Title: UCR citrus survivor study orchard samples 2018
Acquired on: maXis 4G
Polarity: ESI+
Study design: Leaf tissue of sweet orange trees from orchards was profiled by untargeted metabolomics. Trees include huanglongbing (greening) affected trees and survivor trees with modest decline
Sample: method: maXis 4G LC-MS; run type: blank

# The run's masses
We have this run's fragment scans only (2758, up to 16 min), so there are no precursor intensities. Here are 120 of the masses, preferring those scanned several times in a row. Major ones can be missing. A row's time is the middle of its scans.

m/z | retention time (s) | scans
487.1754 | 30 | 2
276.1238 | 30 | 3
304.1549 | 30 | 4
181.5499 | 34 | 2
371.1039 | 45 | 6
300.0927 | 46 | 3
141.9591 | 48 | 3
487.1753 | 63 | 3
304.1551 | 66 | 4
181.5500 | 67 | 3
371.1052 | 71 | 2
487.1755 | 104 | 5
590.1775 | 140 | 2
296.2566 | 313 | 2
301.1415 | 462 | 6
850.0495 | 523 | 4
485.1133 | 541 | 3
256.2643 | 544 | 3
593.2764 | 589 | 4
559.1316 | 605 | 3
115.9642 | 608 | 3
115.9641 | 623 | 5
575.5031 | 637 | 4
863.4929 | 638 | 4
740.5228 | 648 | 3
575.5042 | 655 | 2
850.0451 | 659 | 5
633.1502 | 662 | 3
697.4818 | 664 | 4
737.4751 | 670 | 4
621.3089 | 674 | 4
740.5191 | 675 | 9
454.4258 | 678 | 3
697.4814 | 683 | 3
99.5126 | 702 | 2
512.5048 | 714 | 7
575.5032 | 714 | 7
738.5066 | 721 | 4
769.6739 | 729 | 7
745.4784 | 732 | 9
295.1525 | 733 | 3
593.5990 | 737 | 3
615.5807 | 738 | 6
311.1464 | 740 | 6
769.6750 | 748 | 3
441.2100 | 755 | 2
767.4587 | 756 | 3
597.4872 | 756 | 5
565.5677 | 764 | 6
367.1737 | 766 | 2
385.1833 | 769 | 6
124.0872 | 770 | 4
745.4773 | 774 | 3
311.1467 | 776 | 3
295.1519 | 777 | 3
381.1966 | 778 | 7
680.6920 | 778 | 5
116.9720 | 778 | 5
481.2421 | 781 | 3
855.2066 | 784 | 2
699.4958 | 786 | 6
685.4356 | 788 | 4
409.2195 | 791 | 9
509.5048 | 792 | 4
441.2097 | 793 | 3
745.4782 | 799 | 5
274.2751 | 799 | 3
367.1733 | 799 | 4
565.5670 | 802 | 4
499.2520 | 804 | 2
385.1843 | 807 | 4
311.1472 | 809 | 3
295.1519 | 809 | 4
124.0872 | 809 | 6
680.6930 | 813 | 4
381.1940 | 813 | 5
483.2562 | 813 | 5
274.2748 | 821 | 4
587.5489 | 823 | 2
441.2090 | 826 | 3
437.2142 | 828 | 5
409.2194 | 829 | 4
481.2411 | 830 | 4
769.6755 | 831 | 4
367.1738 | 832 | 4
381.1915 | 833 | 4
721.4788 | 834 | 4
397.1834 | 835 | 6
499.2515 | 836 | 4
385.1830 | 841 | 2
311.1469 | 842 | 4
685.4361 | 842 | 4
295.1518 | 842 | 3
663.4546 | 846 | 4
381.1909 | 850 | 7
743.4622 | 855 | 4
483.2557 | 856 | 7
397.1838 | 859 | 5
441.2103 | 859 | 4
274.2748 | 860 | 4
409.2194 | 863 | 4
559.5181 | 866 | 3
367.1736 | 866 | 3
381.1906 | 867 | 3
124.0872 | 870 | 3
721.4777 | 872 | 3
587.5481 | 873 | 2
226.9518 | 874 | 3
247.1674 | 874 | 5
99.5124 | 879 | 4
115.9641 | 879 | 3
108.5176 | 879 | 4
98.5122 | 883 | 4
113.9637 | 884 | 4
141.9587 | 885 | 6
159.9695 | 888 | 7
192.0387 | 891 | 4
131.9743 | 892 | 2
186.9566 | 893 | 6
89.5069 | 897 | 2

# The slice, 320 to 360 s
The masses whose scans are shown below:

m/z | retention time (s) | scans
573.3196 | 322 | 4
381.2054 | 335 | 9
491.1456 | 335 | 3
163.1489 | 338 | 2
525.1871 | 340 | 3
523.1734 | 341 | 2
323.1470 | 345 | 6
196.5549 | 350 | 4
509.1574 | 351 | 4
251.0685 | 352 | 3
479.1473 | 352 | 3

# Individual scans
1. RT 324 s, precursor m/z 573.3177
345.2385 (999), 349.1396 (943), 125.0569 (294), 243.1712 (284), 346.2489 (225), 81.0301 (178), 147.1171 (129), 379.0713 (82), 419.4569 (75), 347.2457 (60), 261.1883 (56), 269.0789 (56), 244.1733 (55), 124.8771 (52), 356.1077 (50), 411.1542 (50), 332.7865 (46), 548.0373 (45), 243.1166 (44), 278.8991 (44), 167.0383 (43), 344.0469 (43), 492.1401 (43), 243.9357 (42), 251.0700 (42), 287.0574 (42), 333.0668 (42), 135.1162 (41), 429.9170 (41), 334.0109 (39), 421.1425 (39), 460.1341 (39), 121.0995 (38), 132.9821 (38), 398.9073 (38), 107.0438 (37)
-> Best ion formula, uncertain: C34H46NaO6+.
Fragment ions:
81.0301 = C3H6NaO+
125.0569 = C5H10NaO2+
135.1162 = C10H15+
147.1171 = C11H15+
243.1166 = C19H15+
243.1712 = C15H24NaO+
251.0700 = C16H11O3+
269.0789 = C14H14NaO4+
345.2385 = C20H34NaO3+
349.1396 = C20H22NaO4+

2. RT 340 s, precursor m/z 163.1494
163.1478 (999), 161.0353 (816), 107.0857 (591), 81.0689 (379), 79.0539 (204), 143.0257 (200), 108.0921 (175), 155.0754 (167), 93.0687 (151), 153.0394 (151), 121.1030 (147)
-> Mass differences fit C3H6 to 121.1030, C4H8 to 107.0857. By mass alone: 107.0857 C8H11+, 79.0539 C6H7+. No confident formula. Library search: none.

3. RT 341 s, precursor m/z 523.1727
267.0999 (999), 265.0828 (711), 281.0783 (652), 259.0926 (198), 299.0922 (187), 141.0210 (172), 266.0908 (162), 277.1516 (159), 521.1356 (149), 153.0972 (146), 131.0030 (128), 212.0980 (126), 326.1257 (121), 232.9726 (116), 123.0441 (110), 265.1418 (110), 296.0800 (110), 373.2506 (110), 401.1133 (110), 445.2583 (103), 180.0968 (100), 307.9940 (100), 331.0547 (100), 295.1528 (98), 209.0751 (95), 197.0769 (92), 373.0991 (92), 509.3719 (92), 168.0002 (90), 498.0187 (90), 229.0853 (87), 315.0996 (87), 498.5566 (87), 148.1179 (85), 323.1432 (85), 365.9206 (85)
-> C30H28NaO7+; most likely C30H28O7 as [M+Na]+. No structure assigned. A better scan would help confirm this.
Fragment ions:
123.0441 = C7H7O2+
229.0853 = C14H13O3+
259.0926 = C13H16NaO4+
265.0828 = C15H14NaO3+
266.0908 = C15H15NaO3+•
281.0783 = C15H14NaO4+
296.0800 = C19H13NaO2+•
299.0922 = C17H15O5+
315.0996 = C19H16NaO3+
323.1432 = C24H19O+
326.1257 = C21H19NaO2+•
401.1133 = C26H18NaO3+

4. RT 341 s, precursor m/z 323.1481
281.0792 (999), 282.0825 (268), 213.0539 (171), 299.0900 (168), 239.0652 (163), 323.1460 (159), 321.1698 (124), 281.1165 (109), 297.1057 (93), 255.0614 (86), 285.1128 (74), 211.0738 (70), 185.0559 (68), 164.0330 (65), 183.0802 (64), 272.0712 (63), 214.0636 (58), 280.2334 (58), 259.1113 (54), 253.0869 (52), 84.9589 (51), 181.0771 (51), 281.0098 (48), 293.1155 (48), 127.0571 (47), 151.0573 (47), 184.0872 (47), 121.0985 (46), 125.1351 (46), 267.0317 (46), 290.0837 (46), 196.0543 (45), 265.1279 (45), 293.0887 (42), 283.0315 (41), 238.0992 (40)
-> Best ion formula, uncertain: C15H24NaO6+. Another ion of the same compound would help confirm this. Some main peaks are unassigned, so the spectrum may be mixed.

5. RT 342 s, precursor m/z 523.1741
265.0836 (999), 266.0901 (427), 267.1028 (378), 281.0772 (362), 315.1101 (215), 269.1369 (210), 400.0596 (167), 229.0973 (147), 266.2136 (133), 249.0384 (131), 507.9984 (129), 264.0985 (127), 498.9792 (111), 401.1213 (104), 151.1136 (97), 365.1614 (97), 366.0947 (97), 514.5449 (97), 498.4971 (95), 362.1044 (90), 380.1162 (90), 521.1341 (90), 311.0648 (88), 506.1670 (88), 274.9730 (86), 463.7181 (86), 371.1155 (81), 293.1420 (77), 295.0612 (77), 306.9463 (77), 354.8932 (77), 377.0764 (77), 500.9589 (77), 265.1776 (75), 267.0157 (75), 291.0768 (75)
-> Best ion formula, uncertain: C30H28NaO7+. A better scan would help confirm this.
Fragment ions:
249.0384 = C12H9O6+
264.0985 = C14H16O5+•
265.0836 = C15H14NaO3+
266.0901 = C15H15NaO3+•
267.1028 = C17H15O3+
281.0772 = C15H14NaO4+
291.0768 = C20H12NaO+
295.0612 = C17H11O5+
377.0764 = C23H14NaO4+

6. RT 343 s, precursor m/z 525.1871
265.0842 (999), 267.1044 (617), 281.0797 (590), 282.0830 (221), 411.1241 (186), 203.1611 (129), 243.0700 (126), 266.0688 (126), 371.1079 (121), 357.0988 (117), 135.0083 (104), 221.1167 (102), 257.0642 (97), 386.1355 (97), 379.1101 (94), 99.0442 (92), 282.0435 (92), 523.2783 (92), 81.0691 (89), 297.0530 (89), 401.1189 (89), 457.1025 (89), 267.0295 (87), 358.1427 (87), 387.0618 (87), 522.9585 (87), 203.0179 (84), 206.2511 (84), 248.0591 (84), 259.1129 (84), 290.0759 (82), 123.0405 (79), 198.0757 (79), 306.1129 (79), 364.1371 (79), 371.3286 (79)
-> By mass alone: 99.0442 C5H7O2+, 81.0691 C6H9+. No confident formula. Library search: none.

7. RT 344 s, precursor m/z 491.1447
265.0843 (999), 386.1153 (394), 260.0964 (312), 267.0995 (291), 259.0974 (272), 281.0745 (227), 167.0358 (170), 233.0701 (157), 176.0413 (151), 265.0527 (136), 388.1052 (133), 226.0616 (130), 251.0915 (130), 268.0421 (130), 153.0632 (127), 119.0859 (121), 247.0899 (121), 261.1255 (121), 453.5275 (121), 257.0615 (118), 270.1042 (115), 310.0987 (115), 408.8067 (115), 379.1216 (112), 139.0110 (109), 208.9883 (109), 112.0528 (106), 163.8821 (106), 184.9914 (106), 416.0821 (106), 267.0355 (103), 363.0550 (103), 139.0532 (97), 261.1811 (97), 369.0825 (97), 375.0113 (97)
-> By mass alone: 119.0859 C9H11+. No confident formula. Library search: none.

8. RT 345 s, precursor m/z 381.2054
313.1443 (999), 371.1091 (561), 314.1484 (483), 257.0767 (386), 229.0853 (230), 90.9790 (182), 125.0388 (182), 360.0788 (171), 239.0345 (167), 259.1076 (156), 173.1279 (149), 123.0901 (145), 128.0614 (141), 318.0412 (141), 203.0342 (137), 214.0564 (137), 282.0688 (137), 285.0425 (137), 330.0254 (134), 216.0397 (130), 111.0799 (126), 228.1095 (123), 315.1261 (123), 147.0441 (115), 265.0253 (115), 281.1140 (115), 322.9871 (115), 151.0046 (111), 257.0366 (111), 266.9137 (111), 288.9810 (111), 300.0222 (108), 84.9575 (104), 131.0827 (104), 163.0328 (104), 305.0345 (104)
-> Best ion formula, uncertain: C24H29O4+. A better scan would help confirm this. Some main peaks are unassigned, so the spectrum may be mixed.

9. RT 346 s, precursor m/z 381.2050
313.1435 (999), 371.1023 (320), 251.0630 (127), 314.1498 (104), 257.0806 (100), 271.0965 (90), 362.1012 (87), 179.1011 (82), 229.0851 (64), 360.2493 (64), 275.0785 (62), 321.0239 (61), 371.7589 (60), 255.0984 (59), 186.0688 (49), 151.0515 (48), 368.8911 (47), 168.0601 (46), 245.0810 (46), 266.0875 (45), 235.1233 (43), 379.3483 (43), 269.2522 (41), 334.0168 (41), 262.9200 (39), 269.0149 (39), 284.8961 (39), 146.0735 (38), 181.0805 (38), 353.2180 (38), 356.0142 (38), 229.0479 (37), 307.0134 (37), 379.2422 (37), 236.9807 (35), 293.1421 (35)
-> Best ion formula, uncertain: C24H29O4+. A better scan would help confirm this.
Fragment ions:
229.0851 = C14H13O3+
245.0810 = C14H13O4+
257.0806 = C15H13O4+
271.0965 = C16H15O4+
313.1435 = C19H21O4+ (loss of C5H8)

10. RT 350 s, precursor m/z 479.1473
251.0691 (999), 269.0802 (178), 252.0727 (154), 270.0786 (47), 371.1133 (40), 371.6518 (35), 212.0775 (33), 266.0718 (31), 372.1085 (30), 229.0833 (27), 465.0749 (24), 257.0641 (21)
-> Best ion formula, uncertain: C28H24NaO6+. A better scan would help confirm this.
Fragment ions:
251.0691 = C16H11O3+
269.0802 = C16H13O4+

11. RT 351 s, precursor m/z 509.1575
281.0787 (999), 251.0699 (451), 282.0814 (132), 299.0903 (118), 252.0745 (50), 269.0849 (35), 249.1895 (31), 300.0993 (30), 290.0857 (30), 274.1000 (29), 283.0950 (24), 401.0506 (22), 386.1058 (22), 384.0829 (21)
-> C29H26NaO7+; most likely C29H26O7 as [M+Na]+. No structure assigned. A better scan would help confirm this.
Fragment ions:
251.0699 = C16H11O3+
281.0787 = C15H14NaO4+

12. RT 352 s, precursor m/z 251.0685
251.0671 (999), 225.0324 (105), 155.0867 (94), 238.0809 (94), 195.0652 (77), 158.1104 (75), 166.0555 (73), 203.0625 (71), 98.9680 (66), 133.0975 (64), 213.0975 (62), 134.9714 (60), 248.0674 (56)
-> Ion formula C14H12NaO3+; adduct and structure open. Another ion of the same compound would help confirm this.

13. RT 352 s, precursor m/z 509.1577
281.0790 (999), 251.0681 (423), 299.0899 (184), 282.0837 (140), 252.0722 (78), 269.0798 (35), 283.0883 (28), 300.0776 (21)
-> C29H26NaO7+; most likely C29H26O7 as [M+Na]+. No structure assigned. A better scan would help confirm this.
Fragment ions:
251.0681 = C14H12NaO3+
281.0790 = C15H14NaO4+

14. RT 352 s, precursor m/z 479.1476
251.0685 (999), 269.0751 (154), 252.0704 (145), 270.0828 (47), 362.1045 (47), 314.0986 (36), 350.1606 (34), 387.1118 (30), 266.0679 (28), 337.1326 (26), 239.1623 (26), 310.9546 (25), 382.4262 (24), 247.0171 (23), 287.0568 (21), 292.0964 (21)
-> Ion formula C28H24NaO6+; adduct and structure open. A better scan would help confirm this.
Fragment ions:
251.0685 = C14H12NaO3+

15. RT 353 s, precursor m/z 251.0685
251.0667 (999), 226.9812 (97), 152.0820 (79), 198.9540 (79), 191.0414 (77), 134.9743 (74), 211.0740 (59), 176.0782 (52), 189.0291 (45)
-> Ion formula C14H12NaO3+; adduct and structure open. Another ion of the same compound would help confirm this.

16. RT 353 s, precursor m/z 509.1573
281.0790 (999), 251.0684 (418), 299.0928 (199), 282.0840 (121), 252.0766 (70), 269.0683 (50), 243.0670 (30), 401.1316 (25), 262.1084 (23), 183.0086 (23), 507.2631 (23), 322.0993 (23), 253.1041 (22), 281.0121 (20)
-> C29H26NaO7+; most likely C29H26O7 as [M+Na]+. No structure assigned. A better scan would help confirm this.
Fragment ions:
251.0684 = C14H12NaO3+
281.0790 = C15H14NaO4+
299.0928 = C17H15O5+

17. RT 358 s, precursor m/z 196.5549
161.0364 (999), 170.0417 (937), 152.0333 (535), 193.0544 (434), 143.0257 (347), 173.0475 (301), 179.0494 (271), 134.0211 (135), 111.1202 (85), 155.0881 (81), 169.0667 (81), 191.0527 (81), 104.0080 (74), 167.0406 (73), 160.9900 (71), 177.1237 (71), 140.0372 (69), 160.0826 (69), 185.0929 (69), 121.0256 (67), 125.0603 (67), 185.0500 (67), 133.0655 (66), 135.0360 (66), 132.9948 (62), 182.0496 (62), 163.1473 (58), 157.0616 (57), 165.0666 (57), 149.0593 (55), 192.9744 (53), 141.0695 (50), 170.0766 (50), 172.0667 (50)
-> No confident formula. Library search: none.

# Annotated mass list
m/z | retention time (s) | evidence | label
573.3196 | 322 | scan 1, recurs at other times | tentatively C34H46NaO6+ (perhaps background, or a peak's tail)
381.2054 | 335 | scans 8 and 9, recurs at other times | tentatively C24H29O4+ (the spectrum may be mixed) (perhaps background, or a peak's tail)
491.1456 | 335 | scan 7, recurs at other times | unassigned (perhaps background, or a peak's tail)
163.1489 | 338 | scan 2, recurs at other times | unassigned (perhaps background, or a peak's tail)
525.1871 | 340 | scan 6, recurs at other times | unassigned (perhaps background, or a peak's tail)
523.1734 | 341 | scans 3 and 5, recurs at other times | probably C30H28O7 [M+Na]+ (perhaps background, or a peak's tail)
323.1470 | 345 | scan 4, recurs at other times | tentatively C15H24NaO6+ (the spectrum may be mixed) (perhaps background, or a peak's tail)
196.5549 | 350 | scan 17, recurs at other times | unassigned (perhaps background, or a peak's tail)
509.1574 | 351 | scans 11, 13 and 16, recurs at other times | probably C29H26O7 [M+Na]+ (perhaps background, or a peak's tail)
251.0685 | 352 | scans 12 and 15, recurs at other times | probably C14H12NaO3+ (perhaps background, or a peak's tail)
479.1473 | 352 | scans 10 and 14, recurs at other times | tentatively C28H24NaO6+ (perhaps background, or a peak's tail)